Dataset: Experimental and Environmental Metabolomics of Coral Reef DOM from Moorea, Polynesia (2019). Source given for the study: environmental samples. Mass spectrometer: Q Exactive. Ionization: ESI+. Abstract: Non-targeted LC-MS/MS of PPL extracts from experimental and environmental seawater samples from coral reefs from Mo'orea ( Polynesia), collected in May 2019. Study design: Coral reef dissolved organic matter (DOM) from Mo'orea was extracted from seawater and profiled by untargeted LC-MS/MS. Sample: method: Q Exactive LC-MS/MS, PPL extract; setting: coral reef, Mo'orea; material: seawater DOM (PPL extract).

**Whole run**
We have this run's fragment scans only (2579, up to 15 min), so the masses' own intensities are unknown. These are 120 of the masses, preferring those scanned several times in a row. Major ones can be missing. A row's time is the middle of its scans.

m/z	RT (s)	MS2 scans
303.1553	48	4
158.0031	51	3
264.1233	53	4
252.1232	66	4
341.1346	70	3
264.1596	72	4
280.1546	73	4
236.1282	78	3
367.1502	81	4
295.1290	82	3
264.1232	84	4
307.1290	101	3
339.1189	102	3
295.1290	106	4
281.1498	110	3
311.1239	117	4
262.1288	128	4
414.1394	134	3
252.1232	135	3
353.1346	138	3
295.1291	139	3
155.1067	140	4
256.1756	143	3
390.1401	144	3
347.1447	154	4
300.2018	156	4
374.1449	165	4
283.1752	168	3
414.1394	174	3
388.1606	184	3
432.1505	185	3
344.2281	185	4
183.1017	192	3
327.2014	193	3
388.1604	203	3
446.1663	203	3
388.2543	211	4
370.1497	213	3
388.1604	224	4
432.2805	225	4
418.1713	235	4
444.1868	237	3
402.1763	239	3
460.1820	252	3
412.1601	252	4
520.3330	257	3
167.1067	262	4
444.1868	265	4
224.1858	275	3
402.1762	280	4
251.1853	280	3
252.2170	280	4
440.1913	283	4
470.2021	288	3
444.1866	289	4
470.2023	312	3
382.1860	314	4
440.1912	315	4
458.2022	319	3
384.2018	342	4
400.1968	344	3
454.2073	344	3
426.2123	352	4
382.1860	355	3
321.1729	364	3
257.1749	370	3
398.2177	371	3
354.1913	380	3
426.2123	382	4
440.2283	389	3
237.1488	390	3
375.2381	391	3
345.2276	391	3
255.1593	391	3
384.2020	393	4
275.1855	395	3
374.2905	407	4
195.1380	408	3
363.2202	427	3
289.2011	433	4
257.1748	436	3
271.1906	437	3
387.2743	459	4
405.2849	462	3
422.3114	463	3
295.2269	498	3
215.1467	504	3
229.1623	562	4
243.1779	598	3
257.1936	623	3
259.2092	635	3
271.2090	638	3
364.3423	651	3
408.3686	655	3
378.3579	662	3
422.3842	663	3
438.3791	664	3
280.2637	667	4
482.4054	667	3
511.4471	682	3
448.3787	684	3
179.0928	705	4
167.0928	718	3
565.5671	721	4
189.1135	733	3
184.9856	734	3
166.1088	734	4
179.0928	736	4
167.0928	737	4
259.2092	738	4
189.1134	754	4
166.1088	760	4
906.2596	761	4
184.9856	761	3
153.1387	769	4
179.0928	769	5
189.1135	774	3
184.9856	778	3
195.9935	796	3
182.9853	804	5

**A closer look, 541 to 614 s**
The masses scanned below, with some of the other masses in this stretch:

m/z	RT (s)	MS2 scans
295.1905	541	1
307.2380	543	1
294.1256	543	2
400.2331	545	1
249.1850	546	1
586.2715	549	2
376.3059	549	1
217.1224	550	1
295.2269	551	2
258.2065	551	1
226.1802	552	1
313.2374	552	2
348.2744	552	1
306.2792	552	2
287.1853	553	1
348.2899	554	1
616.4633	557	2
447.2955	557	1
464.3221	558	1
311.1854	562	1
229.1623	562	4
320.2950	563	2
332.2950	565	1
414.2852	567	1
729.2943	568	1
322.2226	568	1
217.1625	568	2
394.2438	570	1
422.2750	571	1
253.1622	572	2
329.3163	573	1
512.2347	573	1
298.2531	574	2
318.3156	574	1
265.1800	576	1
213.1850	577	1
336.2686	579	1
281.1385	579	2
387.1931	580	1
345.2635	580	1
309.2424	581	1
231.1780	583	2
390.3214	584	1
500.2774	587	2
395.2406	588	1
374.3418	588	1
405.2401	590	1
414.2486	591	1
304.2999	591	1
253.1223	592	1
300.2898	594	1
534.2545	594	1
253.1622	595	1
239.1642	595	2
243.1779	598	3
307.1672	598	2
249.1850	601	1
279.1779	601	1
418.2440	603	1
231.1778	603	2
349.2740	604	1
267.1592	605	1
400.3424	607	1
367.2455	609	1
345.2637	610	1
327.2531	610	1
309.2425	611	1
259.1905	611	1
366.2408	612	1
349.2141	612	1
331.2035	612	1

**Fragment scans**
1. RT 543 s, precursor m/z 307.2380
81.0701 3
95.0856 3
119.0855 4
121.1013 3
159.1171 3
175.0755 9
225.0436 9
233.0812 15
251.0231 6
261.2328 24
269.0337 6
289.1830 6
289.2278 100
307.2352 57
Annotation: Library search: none. Candidate ion formulas, none certain: C18H31N2O2+ 0.90. Top candidate: [M+H]+ of C18H30N2O2. Under C18H31N2O2+: fragment formulas: 289.2278 C18H29N2O+, 261.2328 C17H29N2+. Neutral losses: H2O to 289.2278, CH2O2 to 261.2328.

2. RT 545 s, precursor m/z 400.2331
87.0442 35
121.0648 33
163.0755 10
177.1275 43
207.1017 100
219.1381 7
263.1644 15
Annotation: Likely formula C20H30O7 ([M+NH4]+, ion C20H34NO7+). Estimated probability 0.77. Likely class: Benzene and substituted derivatives.
Candidates for C20H30O7 [M+NH4]+, with the chance of each: Cc1cc(CCC(=O)OCCOCCOCC(=O)O)cc(C(C)(C)C)c1O (in silico), p=10% | something else, p=90%
Assigned peaks: 87.0442: C4H7O2+ | 121.0648: C8H9O+ | 163.0755: C10H11O2+ | 177.1275: C12H17O+ | 207.1017: C12H15O3+ | 219.1381: C14H19O2+ | 263.1644: C16H23O3+

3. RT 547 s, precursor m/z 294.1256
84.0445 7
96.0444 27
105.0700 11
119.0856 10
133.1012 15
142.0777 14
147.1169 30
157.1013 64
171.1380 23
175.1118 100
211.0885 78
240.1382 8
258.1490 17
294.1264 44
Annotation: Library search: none. Candidate ion formulas, none certain: C16H21ClNO2+ 0.58. Top candidate: [M+H]+ of C16H20ClNO2. Under C16H21ClNO2+: assigned ions: 258.1490 C16H20NO2+, 240.1382 C16H18NO+, 211.0885 C12H16ClO+, 175.1118 C12H15O+, 171.1380 C10H19O2+, 157.1013 C12H13+, 147.1169 C11H15+, 133.1012 C10H13+, 119.0856 C9H11+, 105.0700 C8H9+, 96.0444 C5H6NO+, 84.0445 C4H6NO+. Neutral losses: HCl to 258.1490.

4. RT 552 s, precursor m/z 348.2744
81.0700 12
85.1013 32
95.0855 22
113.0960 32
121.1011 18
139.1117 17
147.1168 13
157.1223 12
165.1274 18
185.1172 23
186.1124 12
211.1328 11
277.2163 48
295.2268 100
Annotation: Tentatively the lipid FA 18:1;O3 (C18H34O5, [M+NH4]+). Estimated probability 0.58.
Assigned peaks: 81.0700: C6H9+ | 85.1013: C6H13+ | 95.0855: C7H11+ | 113.0960: C7H13O+ | 121.1011: C9H13+ | 139.1117: C9H15O+ | 147.1168: C11H15+ | 157.1223: C9H17O2+ | 165.1274: C11H17O+ | 185.1172: C10H17O3+ | 186.1124: C9H16NO3+ | 277.2163: C18H29O2+ | 295.2268: C18H31O3+ (2 H2O + NH3 lost)

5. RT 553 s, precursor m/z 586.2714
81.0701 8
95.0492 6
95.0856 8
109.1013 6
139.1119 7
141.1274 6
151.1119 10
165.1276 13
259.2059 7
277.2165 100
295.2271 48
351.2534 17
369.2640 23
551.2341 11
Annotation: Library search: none. Candidate ion formulas, none certain: C24H44NO15+ 0.81. Top candidate: [M+NH4]+ of C24H40O15. Under C24H44NO15+: fragment formulas: 551.2341 C24H39O14+, 369.2640 C21H37O5+, 351.2534 C21H35O4+, 295.2271 C18H31O3+, 277.2165 C18H29O2+, 259.2059 C18H27O+, 165.1276 C11H17O+, 151.1119 C10H15O+, 141.1274 C9H17O+, 139.1119 C9H15O+, 109.1013 C8H13+, 95.0856 C7H11+, 95.0492 C6H7O+, 81.0701 C6H9+. Neutral losses: H2O + NH3 to 551.2341.

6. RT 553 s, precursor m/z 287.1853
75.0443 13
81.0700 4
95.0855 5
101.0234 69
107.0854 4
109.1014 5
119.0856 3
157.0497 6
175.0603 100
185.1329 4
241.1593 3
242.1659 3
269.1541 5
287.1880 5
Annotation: Best ion formula, uncertain: C15H27O5+. Estimated probability 0.82.
Assigned peaks: 75.0443: C3H7O2+ | 95.0855: C7H11+ | 101.0234: C4H5O3+ | 109.1014: C8H13+ | 157.0497: C7H9O4+ | 175.0603: C7H11O5+ | 185.1329: C14H17+ | 287.1880: C15H27O5+ precursor

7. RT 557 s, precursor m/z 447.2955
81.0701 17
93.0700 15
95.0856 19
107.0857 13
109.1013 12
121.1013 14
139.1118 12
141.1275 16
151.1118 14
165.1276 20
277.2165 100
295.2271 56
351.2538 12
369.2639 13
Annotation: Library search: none. Candidate ion formulas, none certain: C23H43O8+ 0.87. Top candidate: [M+H]+ of C23H42O8. Under C23H43O8+: assigned product ions: 369.2639 C21H37O5+, 351.2538 C21H35O4+, 295.2271 C18H31O3+, 165.1276 C11H17O+, 151.1118 C10H15O+, 141.1275 C9H17O+, 139.1118 C9H15O+, 121.1013 C9H13+, 109.1013 C8H13+, 107.0857 C8H11+, 95.0856 C7H11+, 93.0700 C7H9+, 81.0701 C6H9+.

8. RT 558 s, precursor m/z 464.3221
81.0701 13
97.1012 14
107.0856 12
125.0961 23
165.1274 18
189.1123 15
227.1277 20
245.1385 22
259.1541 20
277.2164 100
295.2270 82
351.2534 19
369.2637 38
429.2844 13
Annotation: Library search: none. Candidate ion formulas, none certain: C23H46NO8+ 0.38. Neutral losses: H2O + NH3 to 429.2844. Fragments with one fitting formula: 165.1274 C11H17O+, 125.0961 C8H13O+, 107.0856 C8H11+, 97.1012 C7H13+, 81.0701 C6H9+.

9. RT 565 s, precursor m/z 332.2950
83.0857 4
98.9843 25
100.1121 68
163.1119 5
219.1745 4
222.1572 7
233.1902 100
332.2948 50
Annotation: Likely formula C22H37NO ([M+H]+, ion C22H38NO+). Estimated probability 0.87.
Assigned peaks: 83.0857: C6H11+ | 100.1121: C6H14N+ | 163.1119: C11H15O+ | 233.1902: C16H25O+ (C6H13N lost) | 332.2948: C22H38NO+ precursor

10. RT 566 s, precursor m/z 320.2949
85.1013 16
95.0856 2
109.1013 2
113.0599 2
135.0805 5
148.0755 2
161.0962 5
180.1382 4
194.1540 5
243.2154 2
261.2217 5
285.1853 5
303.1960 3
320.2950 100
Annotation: Best ion formula, uncertain: C21H38NO+. Estimated probability 0.84.
Assigned peaks: 85.1013: C6H13+ | 95.0856: C7H11+ | 109.1013: C8H13+ | 135.0805: C9H11O+ | 161.0962: C11H13O+ | 180.1382: C11H18NO+ | 194.1540: C12H20NO+ | 261.2217: C18H29O+ (C3H9N lost) | 320.2950: C21H38NO+ precursor

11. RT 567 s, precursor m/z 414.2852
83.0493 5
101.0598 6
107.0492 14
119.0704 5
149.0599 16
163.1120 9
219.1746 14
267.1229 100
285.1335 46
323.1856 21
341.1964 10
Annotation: The ion is C22H40NO6+. Some main peaks are unassigned, so the spectrum may be mixed.

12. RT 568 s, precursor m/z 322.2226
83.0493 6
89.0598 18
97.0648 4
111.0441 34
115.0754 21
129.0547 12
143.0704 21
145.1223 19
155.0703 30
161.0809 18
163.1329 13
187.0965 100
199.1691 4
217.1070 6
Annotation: The ion is C15H32NO6+. Estimated probability 1.00.
Assigned peaks: 83.0493: C5H7O+ | 89.0598: C4H9O2+ | 97.0648: C6H9O+ | 111.0441: C6H7O2+ | 115.0754: C6H11O2+ | 129.0547: C6H9O3+ | 143.0704: C7H11O3+ | 145.1223: C8H17O2+ | 155.0703: C8H11O3+ | 161.0809: C7H13O4+ | 163.1329: C8H19O3+ | 199.1691: C12H23O2+

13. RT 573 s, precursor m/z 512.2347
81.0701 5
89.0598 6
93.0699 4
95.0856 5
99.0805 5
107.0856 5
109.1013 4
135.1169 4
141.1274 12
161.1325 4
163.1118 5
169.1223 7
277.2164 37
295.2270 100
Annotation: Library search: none. Candidate ion formulas, none certain: C21H38NO13+ 0.64; C22H42NO8S2+ 0.08. Top candidate: [M+NH4]+ of C21H34O13. Under C21H38NO13+: peaks explained: 295.2270 C18H31O3+, 277.2164 C18H29O2+, 169.1223 C10H17O2+, 163.1118 C11H15O+, 161.1325 C12H17+, 141.1274 C9H17O+, 135.1169 C10H15+, 109.1013 C8H13+, 107.0856 C8H11+, 99.0805 C6H11O+, 95.0856 C7H11+, 93.0699 C7H9+, 89.0598 C4H9O2+, 81.0701 C6H9+.

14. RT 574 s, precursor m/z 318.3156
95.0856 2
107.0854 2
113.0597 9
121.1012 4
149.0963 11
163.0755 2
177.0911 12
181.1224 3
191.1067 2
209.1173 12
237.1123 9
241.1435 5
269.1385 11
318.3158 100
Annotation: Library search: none. No confident formula. Fragments with one fitting formula: 121.1012 C9H13+, 113.0597 C6H9O2+, 107.0854 C8H11+, 95.0856 C7H11+.

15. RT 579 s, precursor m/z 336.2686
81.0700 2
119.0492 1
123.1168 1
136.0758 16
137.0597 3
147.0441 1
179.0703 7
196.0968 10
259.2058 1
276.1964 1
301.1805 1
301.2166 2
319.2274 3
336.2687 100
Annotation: Best ion formula, uncertain: C24H34N+. This scan alone may not settle the call.

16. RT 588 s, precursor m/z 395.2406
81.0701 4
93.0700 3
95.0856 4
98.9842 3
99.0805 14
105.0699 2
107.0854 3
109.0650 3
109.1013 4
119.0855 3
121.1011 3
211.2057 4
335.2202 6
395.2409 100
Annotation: Likely formula C20H36O6 ([M+Na]+, ion C20H36NaO6+). Estimated probability 0.84.
Assigned peaks: 81.0701: C6H9+ | 93.0700: C7H9+ | 95.0856: C7H11+ | 99.0805: C6H11O+ | 105.0699: C8H9+ | 107.0854: C8H11+ | 109.0650: C7H9O+ | 109.1013: C8H13+ | 119.0855: C9H11+ | 121.1011: C9H13+ | 211.2057: C14H27O+ | 335.2202: C18H32NaO4+ (C2H4O2 lost) | 395.2409: C20H36NaO6+ precursor

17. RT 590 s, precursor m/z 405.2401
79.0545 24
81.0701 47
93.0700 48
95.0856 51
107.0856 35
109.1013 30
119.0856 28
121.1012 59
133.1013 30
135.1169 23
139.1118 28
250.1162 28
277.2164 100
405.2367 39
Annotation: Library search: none. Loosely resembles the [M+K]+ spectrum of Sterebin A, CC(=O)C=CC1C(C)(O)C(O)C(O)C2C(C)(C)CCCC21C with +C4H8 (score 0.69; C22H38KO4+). Candidate ion formulas, none certain: C20H38O6P+ 0.38. Fragments with one fitting formula: 139.1118 C9H15O+, 135.1169 C10H15+, 133.1013 C10H13+, 121.1012 C9H13+, 119.0856 C9H11+, 109.1013 C8H13+, 107.0856 C8H11+, 95.0856 C7H11+, 93.0700 C7H9+, 81.0701 C6H9+, 79.0545 C6H7+.

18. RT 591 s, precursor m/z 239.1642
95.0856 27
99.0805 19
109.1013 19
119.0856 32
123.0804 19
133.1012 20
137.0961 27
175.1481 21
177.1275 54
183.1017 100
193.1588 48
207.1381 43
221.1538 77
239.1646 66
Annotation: The ion is C14H23O3+. This scan alone may not settle the call. Estimated probability 0.98.
Assigned peaks: 95.0856: C7H11+ | 99.0805: C6H11O+ | 109.1013: C8H13+ | 119.0856: C9H11+ | 123.0804: C8H11O+ | 133.1012: C10H13+ | 137.0961: C9H13O+ | 175.1481: C13H19+ (CH2O2 + H2O lost) | 177.1275: C12H17O+ (C2H6O2 lost) | 183.1017: C10H15O3+ (C4H8 lost) | 193.1588: C13H21O+ (CH2O2 lost) | 207.1381: C13H19O2+ (CH4O lost) | 221.1538: C14H21O2+ (H2O lost) | 239.1646: C14H23O3+ precursor

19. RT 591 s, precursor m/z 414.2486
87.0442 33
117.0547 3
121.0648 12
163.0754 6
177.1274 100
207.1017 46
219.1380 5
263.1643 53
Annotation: Likely formula C21H32O7 ([M+NH4]+, ion C21H36NO7+). Estimated probability 0.88. Likely class: Benzene and substituted derivatives.
Assigned peaks: 87.0442: C4H7O2+ | 121.0648: C8H9O+ | 163.0754: C10H11O2+ | 177.1274: C12H17O+ | 207.1017: C12H15O3+ | 219.1380: C14H19O2+ | 263.1643: C16H23O3+

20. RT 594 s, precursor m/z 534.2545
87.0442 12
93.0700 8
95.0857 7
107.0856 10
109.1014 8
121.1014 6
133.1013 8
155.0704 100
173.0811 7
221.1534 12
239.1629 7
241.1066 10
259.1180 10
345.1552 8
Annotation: Tentatively CC1CC(=O)OC(C)CC(=O)OC(C)CC(=O)OC(C)CC(=O)OC(C)CC(=O)OC(C)CC(=O)O1 or a related isomer (C24H36O12, [M+NH4]+). Estimated probability 0.51.
Candidates for C24H36O12 [M+NH4]+, with the chance of each: CC1CC(=O)OC(C)CC(=O)OC(C)CC(=O)OC(C)CC(=O)OC(C)CC(=O)OC(C)CC(=O)O1, p=37% | something else, p=63%
Assigned peaks: 87.0442: C4H7O2+ | 93.0700: C7H9+ | 95.0857: C7H11+ | 107.0856: C8H11+ | 109.1014: C8H13+ | 121.1014: C9H13+ | 133.1013: C10H13+ | 155.0704: C8H11O3+ | 173.0811: C8H13O4+ | 221.1534: C14H21O2+ | 241.1066: C12H17O5+ | 259.1180: C12H19O6+ | 345.1552: C16H25O8+

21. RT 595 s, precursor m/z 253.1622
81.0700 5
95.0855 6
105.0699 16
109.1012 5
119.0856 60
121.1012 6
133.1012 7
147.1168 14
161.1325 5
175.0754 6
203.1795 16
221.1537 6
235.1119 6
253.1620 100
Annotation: Best ion formula, uncertain: C15H25OS+. Estimated probability 0.58.
Assigned peaks: 81.0700: C6H9+ | 95.0855: C7H11+ | 105.0699: C8H9+ | 109.1012: C8H13+ | 119.0856: C9H11+ | 121.1012: C9H13+ | 133.1012: C10H13+ | 147.1168: C11H15+ | 161.1325: C12H17+ (C3H8OS lost) | 203.1795: C15H23+ (H2OS lost) | 253.1620: C15H25OS+ precursor

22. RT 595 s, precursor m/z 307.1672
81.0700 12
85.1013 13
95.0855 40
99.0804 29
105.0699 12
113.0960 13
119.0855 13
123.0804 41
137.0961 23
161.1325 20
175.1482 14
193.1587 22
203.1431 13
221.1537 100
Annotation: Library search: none. Candidate ion formulas, none certain: C14H28O5P+ 0.25. Fragments with one fitting formula: 161.1325 C12H17+, 137.0961 C9H13O+, 123.0804 C8H11O+, 119.0855 C9H11+, 113.0960 C7H13O+, 105.0699 C8H9+, 99.0804 C6H11O+, 95.0855 C7H11+, 85.1013 C6H13+, 81.0700 C6H9+.

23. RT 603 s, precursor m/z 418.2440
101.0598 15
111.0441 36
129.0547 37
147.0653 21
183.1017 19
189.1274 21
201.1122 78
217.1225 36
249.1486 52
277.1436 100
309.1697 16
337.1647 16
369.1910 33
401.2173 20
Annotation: The ion is C20H36NO8+. Estimated probability 0.98.
Assigned peaks: 101.0598: C5H9O2+ | 111.0441: C6H7O2+ | 129.0547: C6H9O3+ | 147.0653: C6H11O4+ | 183.1017: C10H15O3+ | 189.1274: C13H17O+ | 201.1122: C10H17O4+ | 217.1225: C14H17O2+ | 309.1697: C17H25O5+ | 337.1647: C18H25O6+ | 369.1910: C19H29O7+ | 401.2173: C20H33O8+ (NH3 lost)

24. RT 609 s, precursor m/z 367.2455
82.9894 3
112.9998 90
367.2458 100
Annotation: Best ion formula, uncertain: C19H36NaO5+. This scan alone may not settle the call. Estimated probability 0.74.

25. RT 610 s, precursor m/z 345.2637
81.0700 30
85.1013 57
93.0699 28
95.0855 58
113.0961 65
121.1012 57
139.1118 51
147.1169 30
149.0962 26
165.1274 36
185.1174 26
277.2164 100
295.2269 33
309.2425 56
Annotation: Tentatively the lipid FA 18:1;O3 methyl ester (C19H36O5, [M+H]+). Estimated probability 0.54.
Assigned peaks: 81.0700: C6H9+ | 85.1013: C6H13+ | 93.0699: C7H9+ | 95.0855: C7H11+ | 113.0961: C7H13O+ | 121.1012: C9H13+ | 139.1118: C9H15O+ | 147.1169: C11H15+ | 149.0962: C10H13O+ | 165.1274: C11H17O+ | 185.1174: C10H17O3+ | 277.2164: C18H29O2+ | 295.2269: C18H31O3+ | 309.2425: C19H33O3+ (2 H2O lost)

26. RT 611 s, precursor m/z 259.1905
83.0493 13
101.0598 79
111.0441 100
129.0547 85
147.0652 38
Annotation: Likely Mono(2-ethylhexyl) adipate, CCCCC(CC)COC(=O)CCCCC(=O)O or a close isomer (C14H26O4, [M+H]+). Estimated probability 0.82. Likely class: Fatty Acyls.
Candidates for C14H26O4 [M+H]+, with the chance of each: Mono(2-ethylhexyl) adipate, CCCCC(CC)COC(=O)CCCCC(=O)O, p=20% | Diisobutyl adipate, CC(C)COC(=O)CCCCC(=O)OCC(C)C, p=4% | something else, p=76%
Assigned peaks: 83.0493: C5H7O+ | 101.0598: C5H9O2+ | 111.0441: C6H7O2+ | 129.0547: C6H9O3+ | 147.0652: C6H11O4+

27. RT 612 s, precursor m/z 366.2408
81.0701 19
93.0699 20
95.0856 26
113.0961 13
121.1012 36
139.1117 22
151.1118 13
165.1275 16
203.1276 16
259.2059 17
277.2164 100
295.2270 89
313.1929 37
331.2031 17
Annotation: Best ion formula, uncertain: C22H33NNaO2+. Another ion of the same compound would help confirm this. Estimated probability 0.76.
Assigned peaks: 81.0701: C6H9+ | 93.0699: C7H9+ | 95.0856: C7H11+ | 113.0961: C7H13O+ | 121.1012: C9H13+ | 139.1117: C9H15O+ | 151.1118: C10H15O+ | 165.1275: C11H17O+ | 259.2059: C18H27O+ | 277.2164: C18H29O2+ (C4H4NNa lost) | 295.2270: C19H30NNa+•

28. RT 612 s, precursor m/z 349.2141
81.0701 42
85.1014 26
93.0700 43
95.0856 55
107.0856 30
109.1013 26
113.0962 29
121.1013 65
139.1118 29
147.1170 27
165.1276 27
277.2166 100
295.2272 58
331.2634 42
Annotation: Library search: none. No confident formula. Fragments with one fitting formula: 165.1276 C11H17O+, 147.1170 C11H15+, 139.1118 C9H15O+, 121.1013 C9H13+, 113.0962 C7H13O+, 109.1013 C8H13+, 107.0856 C8H11+, 95.0856 C7H11+, 93.0700 C7H9+, 85.1014 C6H13+, 81.0701 C6H9+.

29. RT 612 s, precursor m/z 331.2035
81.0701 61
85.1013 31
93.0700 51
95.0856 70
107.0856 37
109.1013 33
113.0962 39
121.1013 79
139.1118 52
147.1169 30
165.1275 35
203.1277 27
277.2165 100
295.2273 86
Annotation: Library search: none. No confident formula. Neutral losses: HCl to 295.2273. Fragments with one fitting formula: 165.1275 C11H17O+, 147.1169 C11H15+, 139.1118 C9H15O+, 121.1013 C9H13+, 113.0962 C7H13O+, 109.1013 C8H13+, 107.0856 C8H11+, 95.0856 C7H11+, 93.0700 C7H9+, 85.1013 C6H13+, 81.0701 C6H9+.

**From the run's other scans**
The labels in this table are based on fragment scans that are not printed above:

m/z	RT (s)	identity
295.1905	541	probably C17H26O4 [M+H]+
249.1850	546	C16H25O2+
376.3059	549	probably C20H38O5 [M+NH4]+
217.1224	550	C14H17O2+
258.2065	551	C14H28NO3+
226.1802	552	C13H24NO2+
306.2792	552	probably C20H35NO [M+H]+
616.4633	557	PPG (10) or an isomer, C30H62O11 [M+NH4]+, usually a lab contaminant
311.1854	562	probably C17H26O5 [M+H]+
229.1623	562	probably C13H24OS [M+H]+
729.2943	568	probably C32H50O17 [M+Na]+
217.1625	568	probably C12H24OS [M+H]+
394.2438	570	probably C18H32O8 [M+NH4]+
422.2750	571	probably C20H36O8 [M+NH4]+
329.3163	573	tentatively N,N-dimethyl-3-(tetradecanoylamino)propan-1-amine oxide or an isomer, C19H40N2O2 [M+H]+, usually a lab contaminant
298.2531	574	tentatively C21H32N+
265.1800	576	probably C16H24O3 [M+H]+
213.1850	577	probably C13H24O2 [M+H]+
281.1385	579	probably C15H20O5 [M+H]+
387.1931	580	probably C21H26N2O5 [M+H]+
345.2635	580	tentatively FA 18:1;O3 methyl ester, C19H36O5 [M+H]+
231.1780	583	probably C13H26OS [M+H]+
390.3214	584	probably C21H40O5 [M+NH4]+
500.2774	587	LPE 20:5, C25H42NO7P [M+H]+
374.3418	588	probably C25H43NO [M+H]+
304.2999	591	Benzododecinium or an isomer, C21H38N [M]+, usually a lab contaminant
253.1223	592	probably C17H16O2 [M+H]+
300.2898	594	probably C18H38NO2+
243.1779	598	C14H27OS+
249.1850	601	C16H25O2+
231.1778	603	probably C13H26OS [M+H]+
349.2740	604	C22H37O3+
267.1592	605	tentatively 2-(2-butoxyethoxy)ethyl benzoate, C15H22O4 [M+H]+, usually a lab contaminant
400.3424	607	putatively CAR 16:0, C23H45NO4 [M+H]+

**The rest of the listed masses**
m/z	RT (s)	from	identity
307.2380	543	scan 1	not assigned
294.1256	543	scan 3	not assigned
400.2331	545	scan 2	probably C20H30O7 [M+NH4]+
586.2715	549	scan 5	not assigned
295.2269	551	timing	probably [M+H-2H2O]+ of the molecule that gives 348.2744 (tentatively FA 18:1;O3)
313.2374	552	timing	probably [M+H-H2O]+ of the molecule that gives 348.2744 (tentatively FA 18:1;O3)
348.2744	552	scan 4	tentatively FA 18:1;O3, C18H34O5 [M+NH4]+
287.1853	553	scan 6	tentatively C15H27O5+
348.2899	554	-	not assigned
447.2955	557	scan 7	not assigned
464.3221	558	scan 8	not assigned
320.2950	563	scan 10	tentatively C21H38NO+
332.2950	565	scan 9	probably C22H37NO [M+H]+
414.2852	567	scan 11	probably C22H40NO6+ (the spectrum may be mixed)
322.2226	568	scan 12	C15H32NO6+
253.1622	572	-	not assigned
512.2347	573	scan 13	not assigned
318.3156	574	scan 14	not assigned
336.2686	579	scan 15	tentatively C24H34N+
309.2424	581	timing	probably [M+H-2H2O]+ of the molecule that gives 345.2635 (tentatively FA 18:1;O3 methyl ester)
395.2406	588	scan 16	probably C20H36O6 [M+Na]+
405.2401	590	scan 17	not assigned
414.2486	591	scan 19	probably C21H32O7 [M+NH4]+
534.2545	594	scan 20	tentatively CC1CC(=O)OC(C)CC(=O)OC(C)CC(=O)OC(C)CC(=O)OC(C)CC(=O)OC(C)CC(=O)O1 or an isomer, C24H36O12 [M+NH4]+, usually a lab contaminant
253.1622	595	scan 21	tentatively C15H25OS+
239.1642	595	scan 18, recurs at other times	probably C14H23O3+ (perhaps background, or a peak's tail)
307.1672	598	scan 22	not assigned
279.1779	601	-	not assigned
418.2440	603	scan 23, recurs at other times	C20H36NO8+ (perhaps background, or a peak's tail)
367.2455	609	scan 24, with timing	probably [M+Na]+ of the molecule that gives 345.2637 (tentatively FA 18:1;O3 methyl ester)
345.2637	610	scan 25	tentatively FA 18:1;O3 methyl ester, C19H36O5 [M+H]+
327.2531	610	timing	probably [M+H-H2O]+ of the molecule that gives 345.2637 (tentatively FA 18:1;O3 methyl ester)
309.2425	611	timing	probably [M+H-2H2O]+ of the molecule that gives 345.2637 (tentatively FA 18:1;O3 methyl ester)
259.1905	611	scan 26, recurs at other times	likely Mono(2-ethylhexyl) adipate or an isomer, C14H26O4 [M+H]+, usually a lab contaminant (perhaps background, or a peak's tail)
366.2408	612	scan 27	tentatively C22H33NNaO2+
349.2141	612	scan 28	not assigned
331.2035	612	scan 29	not assigned

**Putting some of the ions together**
- At 552 s, 3 masses probably come from one molecule, tentatively FA 18:1;O3 (C18H34O5): 348.2744 [M+NH4]+, 313.2374 [M+H-H2O]+ and 295.2269 [M+H-2H2O]+.
- At 580 s, 2 masses probably come from one molecule, tentatively FA 18:1;O3 methyl ester (C19H36O5): 345.2635 [M+H]+ and 309.2424 [M+H-2H2O]+.
- At 610 s, 4 masses probably come from one molecule, tentatively FA 18:1;O3 methyl ester (C19H36O5): 345.2637 [M+H]+, 367.2455 [M+Na]+, 327.2531 [M+H-H2O]+ and 309.2425 [M+H-2H2O]+.